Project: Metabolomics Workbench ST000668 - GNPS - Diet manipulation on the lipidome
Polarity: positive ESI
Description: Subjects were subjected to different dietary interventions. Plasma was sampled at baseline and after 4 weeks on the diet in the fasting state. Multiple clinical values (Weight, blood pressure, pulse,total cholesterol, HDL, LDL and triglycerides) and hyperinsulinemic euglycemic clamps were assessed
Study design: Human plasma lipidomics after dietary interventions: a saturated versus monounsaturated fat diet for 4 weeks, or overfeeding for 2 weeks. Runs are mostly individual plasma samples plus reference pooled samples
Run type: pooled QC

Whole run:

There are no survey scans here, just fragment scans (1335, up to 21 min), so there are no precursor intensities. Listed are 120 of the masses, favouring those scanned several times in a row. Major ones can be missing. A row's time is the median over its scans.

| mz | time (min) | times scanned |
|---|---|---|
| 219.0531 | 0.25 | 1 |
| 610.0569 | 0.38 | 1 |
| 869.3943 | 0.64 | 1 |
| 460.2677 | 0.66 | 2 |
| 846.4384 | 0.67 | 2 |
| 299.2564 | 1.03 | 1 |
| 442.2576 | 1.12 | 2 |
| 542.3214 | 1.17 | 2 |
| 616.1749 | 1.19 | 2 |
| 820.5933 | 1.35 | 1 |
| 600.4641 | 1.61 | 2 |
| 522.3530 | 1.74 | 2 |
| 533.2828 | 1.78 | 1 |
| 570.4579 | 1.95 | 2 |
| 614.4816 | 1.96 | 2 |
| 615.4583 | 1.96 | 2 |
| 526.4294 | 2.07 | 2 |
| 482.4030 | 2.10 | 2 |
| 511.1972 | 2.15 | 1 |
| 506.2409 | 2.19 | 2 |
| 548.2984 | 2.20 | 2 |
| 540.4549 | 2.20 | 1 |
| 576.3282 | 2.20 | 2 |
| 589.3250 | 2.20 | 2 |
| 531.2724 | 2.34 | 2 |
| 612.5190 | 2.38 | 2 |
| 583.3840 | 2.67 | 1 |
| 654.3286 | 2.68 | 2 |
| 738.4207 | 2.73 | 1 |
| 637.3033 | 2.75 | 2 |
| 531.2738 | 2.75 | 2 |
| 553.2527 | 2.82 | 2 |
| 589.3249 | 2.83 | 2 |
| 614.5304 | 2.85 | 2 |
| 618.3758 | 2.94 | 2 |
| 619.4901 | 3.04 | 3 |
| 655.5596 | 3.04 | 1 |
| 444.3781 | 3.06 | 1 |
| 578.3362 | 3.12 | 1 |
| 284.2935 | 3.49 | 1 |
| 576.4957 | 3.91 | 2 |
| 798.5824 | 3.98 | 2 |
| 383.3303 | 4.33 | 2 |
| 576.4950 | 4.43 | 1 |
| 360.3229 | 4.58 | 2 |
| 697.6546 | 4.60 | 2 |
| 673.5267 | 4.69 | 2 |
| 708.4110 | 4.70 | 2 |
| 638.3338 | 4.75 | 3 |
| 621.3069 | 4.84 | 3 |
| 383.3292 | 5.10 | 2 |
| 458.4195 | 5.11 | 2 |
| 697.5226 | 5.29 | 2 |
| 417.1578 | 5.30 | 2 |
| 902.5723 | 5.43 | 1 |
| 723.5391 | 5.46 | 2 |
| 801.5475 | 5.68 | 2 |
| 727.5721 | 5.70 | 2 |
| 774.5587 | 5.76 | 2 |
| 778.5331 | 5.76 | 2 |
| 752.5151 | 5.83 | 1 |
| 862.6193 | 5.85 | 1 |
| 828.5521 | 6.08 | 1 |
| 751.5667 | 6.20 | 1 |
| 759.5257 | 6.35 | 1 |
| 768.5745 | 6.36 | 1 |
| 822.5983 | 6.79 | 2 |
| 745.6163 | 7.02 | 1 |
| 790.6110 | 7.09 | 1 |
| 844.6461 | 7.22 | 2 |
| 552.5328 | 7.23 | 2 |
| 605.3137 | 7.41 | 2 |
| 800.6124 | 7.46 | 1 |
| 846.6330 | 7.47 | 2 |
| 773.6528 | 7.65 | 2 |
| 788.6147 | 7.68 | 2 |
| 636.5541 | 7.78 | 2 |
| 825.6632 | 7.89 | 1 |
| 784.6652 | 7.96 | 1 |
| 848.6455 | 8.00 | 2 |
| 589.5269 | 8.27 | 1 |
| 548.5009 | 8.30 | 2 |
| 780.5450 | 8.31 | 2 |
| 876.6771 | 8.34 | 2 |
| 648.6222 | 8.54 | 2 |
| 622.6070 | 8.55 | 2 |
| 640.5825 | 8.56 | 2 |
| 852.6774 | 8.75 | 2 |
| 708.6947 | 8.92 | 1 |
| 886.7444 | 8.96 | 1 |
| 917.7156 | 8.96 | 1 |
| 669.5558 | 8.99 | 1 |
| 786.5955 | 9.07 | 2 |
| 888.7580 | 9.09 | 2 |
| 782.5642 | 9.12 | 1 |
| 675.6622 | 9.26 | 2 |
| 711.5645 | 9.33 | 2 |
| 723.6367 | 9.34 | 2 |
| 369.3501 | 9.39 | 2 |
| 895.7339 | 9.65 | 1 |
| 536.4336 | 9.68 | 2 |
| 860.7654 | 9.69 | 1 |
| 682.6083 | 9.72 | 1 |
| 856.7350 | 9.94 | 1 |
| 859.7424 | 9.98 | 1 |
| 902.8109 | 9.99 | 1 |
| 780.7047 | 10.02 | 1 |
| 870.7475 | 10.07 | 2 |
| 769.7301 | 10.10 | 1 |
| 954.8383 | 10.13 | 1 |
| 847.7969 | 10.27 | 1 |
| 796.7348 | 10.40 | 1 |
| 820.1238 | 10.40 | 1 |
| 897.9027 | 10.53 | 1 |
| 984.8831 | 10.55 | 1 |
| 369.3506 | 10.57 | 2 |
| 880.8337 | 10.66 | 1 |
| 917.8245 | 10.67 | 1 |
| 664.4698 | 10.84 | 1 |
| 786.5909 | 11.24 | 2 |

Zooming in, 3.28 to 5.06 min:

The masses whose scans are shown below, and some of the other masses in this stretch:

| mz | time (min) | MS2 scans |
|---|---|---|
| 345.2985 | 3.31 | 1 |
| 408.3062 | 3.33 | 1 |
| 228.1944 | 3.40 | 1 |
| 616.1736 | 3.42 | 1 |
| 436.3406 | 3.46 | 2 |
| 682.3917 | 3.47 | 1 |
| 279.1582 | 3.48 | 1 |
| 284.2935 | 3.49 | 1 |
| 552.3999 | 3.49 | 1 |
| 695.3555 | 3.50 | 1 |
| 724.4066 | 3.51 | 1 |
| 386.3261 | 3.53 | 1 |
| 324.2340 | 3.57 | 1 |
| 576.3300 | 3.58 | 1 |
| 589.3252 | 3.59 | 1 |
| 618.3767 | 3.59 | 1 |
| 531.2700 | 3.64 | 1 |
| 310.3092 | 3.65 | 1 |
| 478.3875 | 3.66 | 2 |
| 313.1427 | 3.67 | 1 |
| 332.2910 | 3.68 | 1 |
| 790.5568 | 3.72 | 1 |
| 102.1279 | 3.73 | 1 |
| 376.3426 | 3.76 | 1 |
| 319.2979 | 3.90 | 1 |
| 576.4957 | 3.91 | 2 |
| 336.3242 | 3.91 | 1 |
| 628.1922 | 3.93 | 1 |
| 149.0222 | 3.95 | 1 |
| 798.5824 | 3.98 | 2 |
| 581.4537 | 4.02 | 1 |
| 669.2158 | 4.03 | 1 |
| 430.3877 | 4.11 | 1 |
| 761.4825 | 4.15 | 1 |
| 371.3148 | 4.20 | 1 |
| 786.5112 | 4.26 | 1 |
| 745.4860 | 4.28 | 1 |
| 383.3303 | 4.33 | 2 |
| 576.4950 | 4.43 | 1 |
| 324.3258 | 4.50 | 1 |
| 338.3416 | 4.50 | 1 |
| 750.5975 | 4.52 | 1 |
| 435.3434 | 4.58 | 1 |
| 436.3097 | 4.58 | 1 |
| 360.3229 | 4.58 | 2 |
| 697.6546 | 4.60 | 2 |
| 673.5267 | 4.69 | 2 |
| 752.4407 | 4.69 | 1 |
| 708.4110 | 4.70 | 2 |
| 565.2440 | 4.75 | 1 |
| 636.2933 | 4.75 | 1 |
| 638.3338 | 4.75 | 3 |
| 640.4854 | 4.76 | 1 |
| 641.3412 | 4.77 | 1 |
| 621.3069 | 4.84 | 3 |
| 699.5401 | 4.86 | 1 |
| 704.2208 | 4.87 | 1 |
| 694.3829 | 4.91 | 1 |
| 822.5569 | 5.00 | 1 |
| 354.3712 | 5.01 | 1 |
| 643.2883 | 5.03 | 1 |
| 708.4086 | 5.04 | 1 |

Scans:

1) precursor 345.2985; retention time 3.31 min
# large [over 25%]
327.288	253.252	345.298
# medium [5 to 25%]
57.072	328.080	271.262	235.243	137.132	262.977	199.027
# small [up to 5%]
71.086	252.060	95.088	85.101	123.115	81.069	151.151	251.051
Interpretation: A weak lead: MG 17:0, C20H40O4, [M+H]+. (p = 0.62).
Peak formulas, by exact mass: 71.086 C5H11+; 137.132 C10H17+; 235.243 C17H31+; 253.252 C17H33O+ loss of C3H8O3; 271.262 C17H35O2+ loss of C3H6O2; 327.288 C20H39O3+ loss of H2O; 345.298 precursor

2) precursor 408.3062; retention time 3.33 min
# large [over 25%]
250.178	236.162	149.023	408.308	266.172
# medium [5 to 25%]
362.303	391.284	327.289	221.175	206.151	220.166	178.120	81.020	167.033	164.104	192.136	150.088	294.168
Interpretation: Mass differences fit CH2O2 to 362.303. Tentative formulas, best first: C22H43NNaO4+ 0.15. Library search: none.

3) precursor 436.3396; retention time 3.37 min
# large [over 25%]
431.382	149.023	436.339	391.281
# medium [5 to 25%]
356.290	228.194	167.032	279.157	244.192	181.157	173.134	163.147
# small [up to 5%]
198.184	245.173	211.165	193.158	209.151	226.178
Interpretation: Tentative composition C26H46NO4+. (p = 0.66).
Peak formulas, by exact mass: 149.023 C8H5O3+; 163.147 C12H19+; 181.157 C12H21O+; 193.158 C13H21O+; 228.194 C13H26NO2+; 244.192 C13H26NO3+; 245.173 C13H25O4+; 279.157 C16H23O4+; 391.281 C24H39O4+ loss of C2H7N; 436.339 precursor

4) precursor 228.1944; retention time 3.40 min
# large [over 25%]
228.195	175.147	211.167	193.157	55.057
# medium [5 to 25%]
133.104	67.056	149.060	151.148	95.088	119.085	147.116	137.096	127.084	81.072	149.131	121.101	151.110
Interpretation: Ion formula C13H26NO2+; adduct and structure open.

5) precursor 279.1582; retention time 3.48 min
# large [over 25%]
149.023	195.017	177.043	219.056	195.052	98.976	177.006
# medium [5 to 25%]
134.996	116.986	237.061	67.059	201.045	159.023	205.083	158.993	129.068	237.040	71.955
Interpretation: Ion C16H23O4+, likely [M+H]+ of C16H22O4; structure open. Some main peaks are unassigned, so the spectrum may be mixed.

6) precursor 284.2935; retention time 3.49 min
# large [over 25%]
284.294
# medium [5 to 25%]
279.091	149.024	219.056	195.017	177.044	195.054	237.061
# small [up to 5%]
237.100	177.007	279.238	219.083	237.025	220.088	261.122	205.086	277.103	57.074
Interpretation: Ion formula C18H38NO+; adduct and structure open.

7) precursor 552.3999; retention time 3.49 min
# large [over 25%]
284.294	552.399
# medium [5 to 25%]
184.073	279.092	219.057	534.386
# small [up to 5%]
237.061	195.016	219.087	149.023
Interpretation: Tentative composition C28H59NO7P+. (p = 0.57).
Peak formulas, by exact mass: 184.073 C5H15NO4P+; 284.294 C18H38NO+; 552.399 precursor

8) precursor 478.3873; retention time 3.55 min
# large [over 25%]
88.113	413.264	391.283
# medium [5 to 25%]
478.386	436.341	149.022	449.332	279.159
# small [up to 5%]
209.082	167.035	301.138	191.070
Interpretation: Tentative composition C29H52NO4+. This spectrum alone may not be enough to confirm it. (p = 0.63).
Peak formulas, by exact mass: 88.113 C5H14N+; 149.022 C8H5O3+; 279.159 C16H23O4+; 391.283 C24H39O4+ loss of C5H13N; 436.341 C26H46NO4+ loss of C3H6; 478.386 precursor

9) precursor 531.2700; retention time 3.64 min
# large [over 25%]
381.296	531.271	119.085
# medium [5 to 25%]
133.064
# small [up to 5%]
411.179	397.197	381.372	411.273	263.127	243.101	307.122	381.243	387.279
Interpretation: Low-mass fragments fit 119.085 C9H11+. Tentative formulas, best first: C25H43N2O8S+ 0.08. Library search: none.

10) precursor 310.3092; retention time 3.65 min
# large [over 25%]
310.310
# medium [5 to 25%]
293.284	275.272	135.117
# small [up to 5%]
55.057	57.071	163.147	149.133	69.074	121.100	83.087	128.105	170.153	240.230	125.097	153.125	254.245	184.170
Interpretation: Ion C20H40NO+, likely [M+H]+ of C20H39NO; structure open. (p = 0.91).
Peak formulas, by exact mass: 135.117 C10H15+; 149.133 C11H17+; 163.147 C12H19+; 170.153 C10H20NO+; 184.170 C11H22NO+; 275.272 C20H35+ loss of H2O + NH3; 293.284 C20H37O+ loss of NH3; 310.310 precursor

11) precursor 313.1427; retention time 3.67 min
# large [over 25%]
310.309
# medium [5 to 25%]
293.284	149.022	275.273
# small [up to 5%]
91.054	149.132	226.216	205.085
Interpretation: Ion formula C19H21O4+; adduct and structure open. Some main peaks are unassigned, so the spectrum may be mixed.

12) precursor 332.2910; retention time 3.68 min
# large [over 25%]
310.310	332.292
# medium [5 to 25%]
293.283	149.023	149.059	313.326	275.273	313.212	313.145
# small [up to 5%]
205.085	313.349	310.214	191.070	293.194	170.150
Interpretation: Appears at about the same time as scan 10, and together they fit one molecule, C20H39NO, as [M+H]+ there and [M+Na]+ here. The ion is then C20H39NNaO+.

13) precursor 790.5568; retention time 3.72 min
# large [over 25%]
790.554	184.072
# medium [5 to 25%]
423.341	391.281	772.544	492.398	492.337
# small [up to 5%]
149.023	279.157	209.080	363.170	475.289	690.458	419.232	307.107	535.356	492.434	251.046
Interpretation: Tentative composition C42H81NO10P+. (p = 0.82). Likely class: Glycerophospholipids.
Peak formulas, by exact mass: 149.023 C8H5O3+; 184.072 C5H15NO4P+; 209.080 C11H13O4+; 251.046 C12H12O4P+; 279.157 C16H23O4+; 307.107 C16H20O4P+; 363.170 C20H28O4P+; 419.232 C24H36O4P+; 772.544 C42H79NO9P+ loss of H2O; 790.554 precursor

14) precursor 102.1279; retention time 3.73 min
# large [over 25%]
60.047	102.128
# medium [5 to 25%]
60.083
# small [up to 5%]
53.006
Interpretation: Tentative composition C6H16N+. Some main peaks are unassigned, so the spectrum may be mixed.

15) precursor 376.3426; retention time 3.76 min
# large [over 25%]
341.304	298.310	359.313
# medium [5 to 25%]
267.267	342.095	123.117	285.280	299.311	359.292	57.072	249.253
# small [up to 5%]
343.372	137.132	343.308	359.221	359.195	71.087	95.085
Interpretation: Ion formula C21H46NO4+; adduct and structure open. (p = 1.00).
Peak formulas, by exact mass: 123.117 C9H15+; 137.132 C10H17+; 267.267 C18H35O+; 298.310 C19H40NO+ loss of C2H6O3; 341.304 C21H41O3+ loss of H2O + NH3; 359.313 C21H43O4+ loss of NH3

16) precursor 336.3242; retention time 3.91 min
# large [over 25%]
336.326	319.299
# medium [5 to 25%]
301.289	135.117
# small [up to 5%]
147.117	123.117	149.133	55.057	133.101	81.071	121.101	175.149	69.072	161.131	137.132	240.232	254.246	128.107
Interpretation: Tentative composition C22H42NO+. (p = 0.88).
Peak formulas, by exact mass: 121.101 C9H13+; 123.117 C9H15+; 128.107 C7H14NO+; 133.101 C10H13+; 135.117 C10H15+; 137.132 C10H17+; 147.117 C11H15+; 149.133 C11H17+; 161.131 C12H17+; 240.232 C15H30NO+ loss of C7H12; 254.246 C16H32NO+ loss of C6H10; 301.289 C22H37+ loss of H2O + NH3; 319.299 C22H39O+ loss of NH3; 336.326 precursor

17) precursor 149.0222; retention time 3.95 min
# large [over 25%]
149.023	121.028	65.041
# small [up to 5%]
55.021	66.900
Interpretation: Ion formula C8H5O3+; adduct and structure open. Possibly formed in the source. (p = 1.00).
Peak formulas, by exact mass: 121.028 C7H5O2+ loss of CO; 149.023 precursor

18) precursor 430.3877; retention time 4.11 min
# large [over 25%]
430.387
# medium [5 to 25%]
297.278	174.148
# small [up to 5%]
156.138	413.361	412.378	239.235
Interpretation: Ion C25H52NO4+, likely [M+H]+ of C25H51NO4; structure open. (p = 0.98).
Peak formulas, by exact mass: 156.138 C9H18NO+; 174.148 C9H20NO2+; 297.278 C19H37O2+; 412.378 C25H50NO3+ loss of H2O; 413.361 C25H49O4+ loss of NH3; 430.387 precursor
Candidates for C25H51NO4 [M+H]+, with the chance of each: CCCCCCCCCCCCCCCC(=O)OC(C)CN(CC(C)O)CC(C)O (in silico) 17%; something else 83%

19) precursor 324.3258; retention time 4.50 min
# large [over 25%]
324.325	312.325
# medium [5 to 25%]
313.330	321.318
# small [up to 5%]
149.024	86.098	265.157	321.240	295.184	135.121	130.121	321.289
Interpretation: Tentative formulas, best first: C21H42NO+ 0.51. The first would be C21H41NO as [M+H]+. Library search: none.

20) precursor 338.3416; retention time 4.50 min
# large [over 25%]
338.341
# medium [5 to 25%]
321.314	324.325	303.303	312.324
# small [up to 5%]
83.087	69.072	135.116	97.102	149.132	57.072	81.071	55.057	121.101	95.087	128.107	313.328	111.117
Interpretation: Ion C22H44NO+, likely [M+H]+ of C22H43NO; structure open. (p = 0.96). Likely class: Fatty Acyls.
Peak formulas, by exact mass: 111.117 C8H15+; 121.101 C9H13+; 128.107 C7H14NO+; 135.116 C10H15+; 149.132 C11H17+; 303.303 C22H39+ loss of H2O + NH3; 312.324 C20H42NO+ loss of C2H2; 321.314 C22H41O+ loss of NH3; 324.325 C21H42NO+ loss of CH2; 338.341 precursor

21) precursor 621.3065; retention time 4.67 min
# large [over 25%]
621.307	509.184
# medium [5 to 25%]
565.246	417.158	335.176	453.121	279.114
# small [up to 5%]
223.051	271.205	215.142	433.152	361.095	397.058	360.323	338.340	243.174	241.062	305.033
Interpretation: Ion C33H51O7P2+, likely [M+H]+ of C33H50O7P2; structure open. (p = 0.92). Likely class: Benzene and substituted derivatives.
Peak formulas, by exact mass: 215.142 C15H19O+; 223.051 C11H12O3P+; 271.205 C19H27O+; 279.114 C15H20O3P+; 361.095 C15H23O6P2+; 417.158 C19H31O6P2+; 433.152 C19H31O7P2+; 453.121 C21H27O7P2+; 509.184 C25H35O7P2+; 565.246 C29H43O7P2+ loss of C4H8; 621.307 precursor

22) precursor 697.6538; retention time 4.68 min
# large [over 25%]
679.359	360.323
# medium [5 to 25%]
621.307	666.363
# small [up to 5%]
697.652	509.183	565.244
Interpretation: Tentative composition C44H86N2NaO2+. This scan alone may not settle the call. Some main peaks are unassigned, so the spectrum may be mixed.

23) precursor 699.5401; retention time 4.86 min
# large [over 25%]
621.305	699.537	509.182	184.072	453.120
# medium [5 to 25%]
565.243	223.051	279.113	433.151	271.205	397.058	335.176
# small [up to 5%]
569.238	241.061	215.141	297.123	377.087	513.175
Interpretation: Lipid: SM 34:3;O2 (C39H75N2O6P, [M+H]+). Sum composition; the individual chains are not resolved.
Peak formulas, by exact mass: 271.205 C19H27O+; 699.537 precursor

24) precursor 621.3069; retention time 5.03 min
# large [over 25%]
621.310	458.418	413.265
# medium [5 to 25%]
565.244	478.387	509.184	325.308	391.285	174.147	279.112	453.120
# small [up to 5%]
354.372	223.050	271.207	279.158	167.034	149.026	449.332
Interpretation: Tentative composition C33H51O7P2+.

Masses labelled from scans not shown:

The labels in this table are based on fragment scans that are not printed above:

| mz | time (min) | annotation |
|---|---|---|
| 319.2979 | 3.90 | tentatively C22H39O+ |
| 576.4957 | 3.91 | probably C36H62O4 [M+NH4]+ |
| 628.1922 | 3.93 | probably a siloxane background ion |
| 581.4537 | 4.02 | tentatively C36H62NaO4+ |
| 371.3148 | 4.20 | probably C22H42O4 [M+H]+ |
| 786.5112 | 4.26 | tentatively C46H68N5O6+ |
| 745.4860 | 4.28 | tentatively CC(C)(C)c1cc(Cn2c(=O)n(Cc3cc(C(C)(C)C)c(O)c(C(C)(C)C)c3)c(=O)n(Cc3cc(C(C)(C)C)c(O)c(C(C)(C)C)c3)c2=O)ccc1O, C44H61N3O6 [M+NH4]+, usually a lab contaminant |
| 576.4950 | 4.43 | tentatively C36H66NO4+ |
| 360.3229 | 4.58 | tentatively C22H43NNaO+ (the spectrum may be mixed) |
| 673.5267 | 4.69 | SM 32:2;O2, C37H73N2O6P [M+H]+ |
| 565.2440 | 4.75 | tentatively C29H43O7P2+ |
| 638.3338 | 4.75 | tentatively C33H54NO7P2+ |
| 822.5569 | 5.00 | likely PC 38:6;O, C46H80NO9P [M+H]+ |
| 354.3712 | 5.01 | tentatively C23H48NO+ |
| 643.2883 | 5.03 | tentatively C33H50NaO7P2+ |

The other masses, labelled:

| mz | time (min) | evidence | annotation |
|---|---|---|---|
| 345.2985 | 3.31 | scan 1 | tentatively MG 17:0, C20H40O4 [M+H]+ |
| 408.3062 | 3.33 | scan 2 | unassigned |
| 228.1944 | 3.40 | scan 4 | probably C13H26NO2+ |
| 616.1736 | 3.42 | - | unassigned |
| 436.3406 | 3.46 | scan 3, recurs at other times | tentatively C26H46NO4+ (perhaps background, or a peak's tail) |
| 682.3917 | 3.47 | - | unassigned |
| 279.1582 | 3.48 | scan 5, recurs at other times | probably C16H22O4 [M+H]+ (the spectrum may be mixed) (perhaps background, or a peak's tail) |
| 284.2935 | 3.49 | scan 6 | probably C18H38NO+ |
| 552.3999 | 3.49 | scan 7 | tentatively C28H59NO7P+ |
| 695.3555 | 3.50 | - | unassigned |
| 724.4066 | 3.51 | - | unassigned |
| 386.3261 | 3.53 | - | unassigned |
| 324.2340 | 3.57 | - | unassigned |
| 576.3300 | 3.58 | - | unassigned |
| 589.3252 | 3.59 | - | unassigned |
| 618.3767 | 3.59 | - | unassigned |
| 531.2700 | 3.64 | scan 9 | unassigned |
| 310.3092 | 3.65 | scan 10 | probably C20H39NO [M+H]+ |
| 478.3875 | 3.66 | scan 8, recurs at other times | tentatively C29H52NO4+ (perhaps background, or a peak's tail) |
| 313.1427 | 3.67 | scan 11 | probably C19H21O4+ (the spectrum may be mixed) |
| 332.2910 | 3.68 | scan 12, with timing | probably [M+Na]+ of the molecule that gives 310.3092 (C20H39NO) |
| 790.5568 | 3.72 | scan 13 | tentatively C42H81NO10P+ |
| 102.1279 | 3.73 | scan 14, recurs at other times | tentatively C6H16N+ (the spectrum may be mixed) (perhaps background, or a peak's tail) |
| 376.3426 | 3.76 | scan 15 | C21H46NO4+ |
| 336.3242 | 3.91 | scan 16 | tentatively C22H42NO+ |
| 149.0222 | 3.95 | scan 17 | C8H5O3+ |
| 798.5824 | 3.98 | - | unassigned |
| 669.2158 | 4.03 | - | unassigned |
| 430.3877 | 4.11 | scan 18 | probably C25H51NO4 [M+H]+ |
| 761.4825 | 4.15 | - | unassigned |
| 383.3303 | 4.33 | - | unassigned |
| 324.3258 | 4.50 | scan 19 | unassigned |
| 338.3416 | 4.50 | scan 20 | probably C22H43NO [M+H]+ |
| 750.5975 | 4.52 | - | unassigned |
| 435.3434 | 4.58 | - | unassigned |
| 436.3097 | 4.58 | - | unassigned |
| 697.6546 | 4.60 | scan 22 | tentatively C44H86N2NaO2+ (the spectrum may be mixed) |
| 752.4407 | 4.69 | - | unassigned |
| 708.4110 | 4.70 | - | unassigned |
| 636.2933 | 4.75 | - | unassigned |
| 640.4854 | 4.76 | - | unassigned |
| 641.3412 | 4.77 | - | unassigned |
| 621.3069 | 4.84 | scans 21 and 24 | probably C33H50O7P2 [M+H]+ |
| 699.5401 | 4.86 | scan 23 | SM 34:3;O2, C39H75N2O6P [M+H]+ |
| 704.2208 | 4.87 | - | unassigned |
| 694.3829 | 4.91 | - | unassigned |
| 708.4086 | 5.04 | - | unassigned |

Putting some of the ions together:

- At 3.65 min, 2 masses probably come from one molecule, C20H39NO: 310.3092 [M+H]+ and 332.2910 [M+Na]+.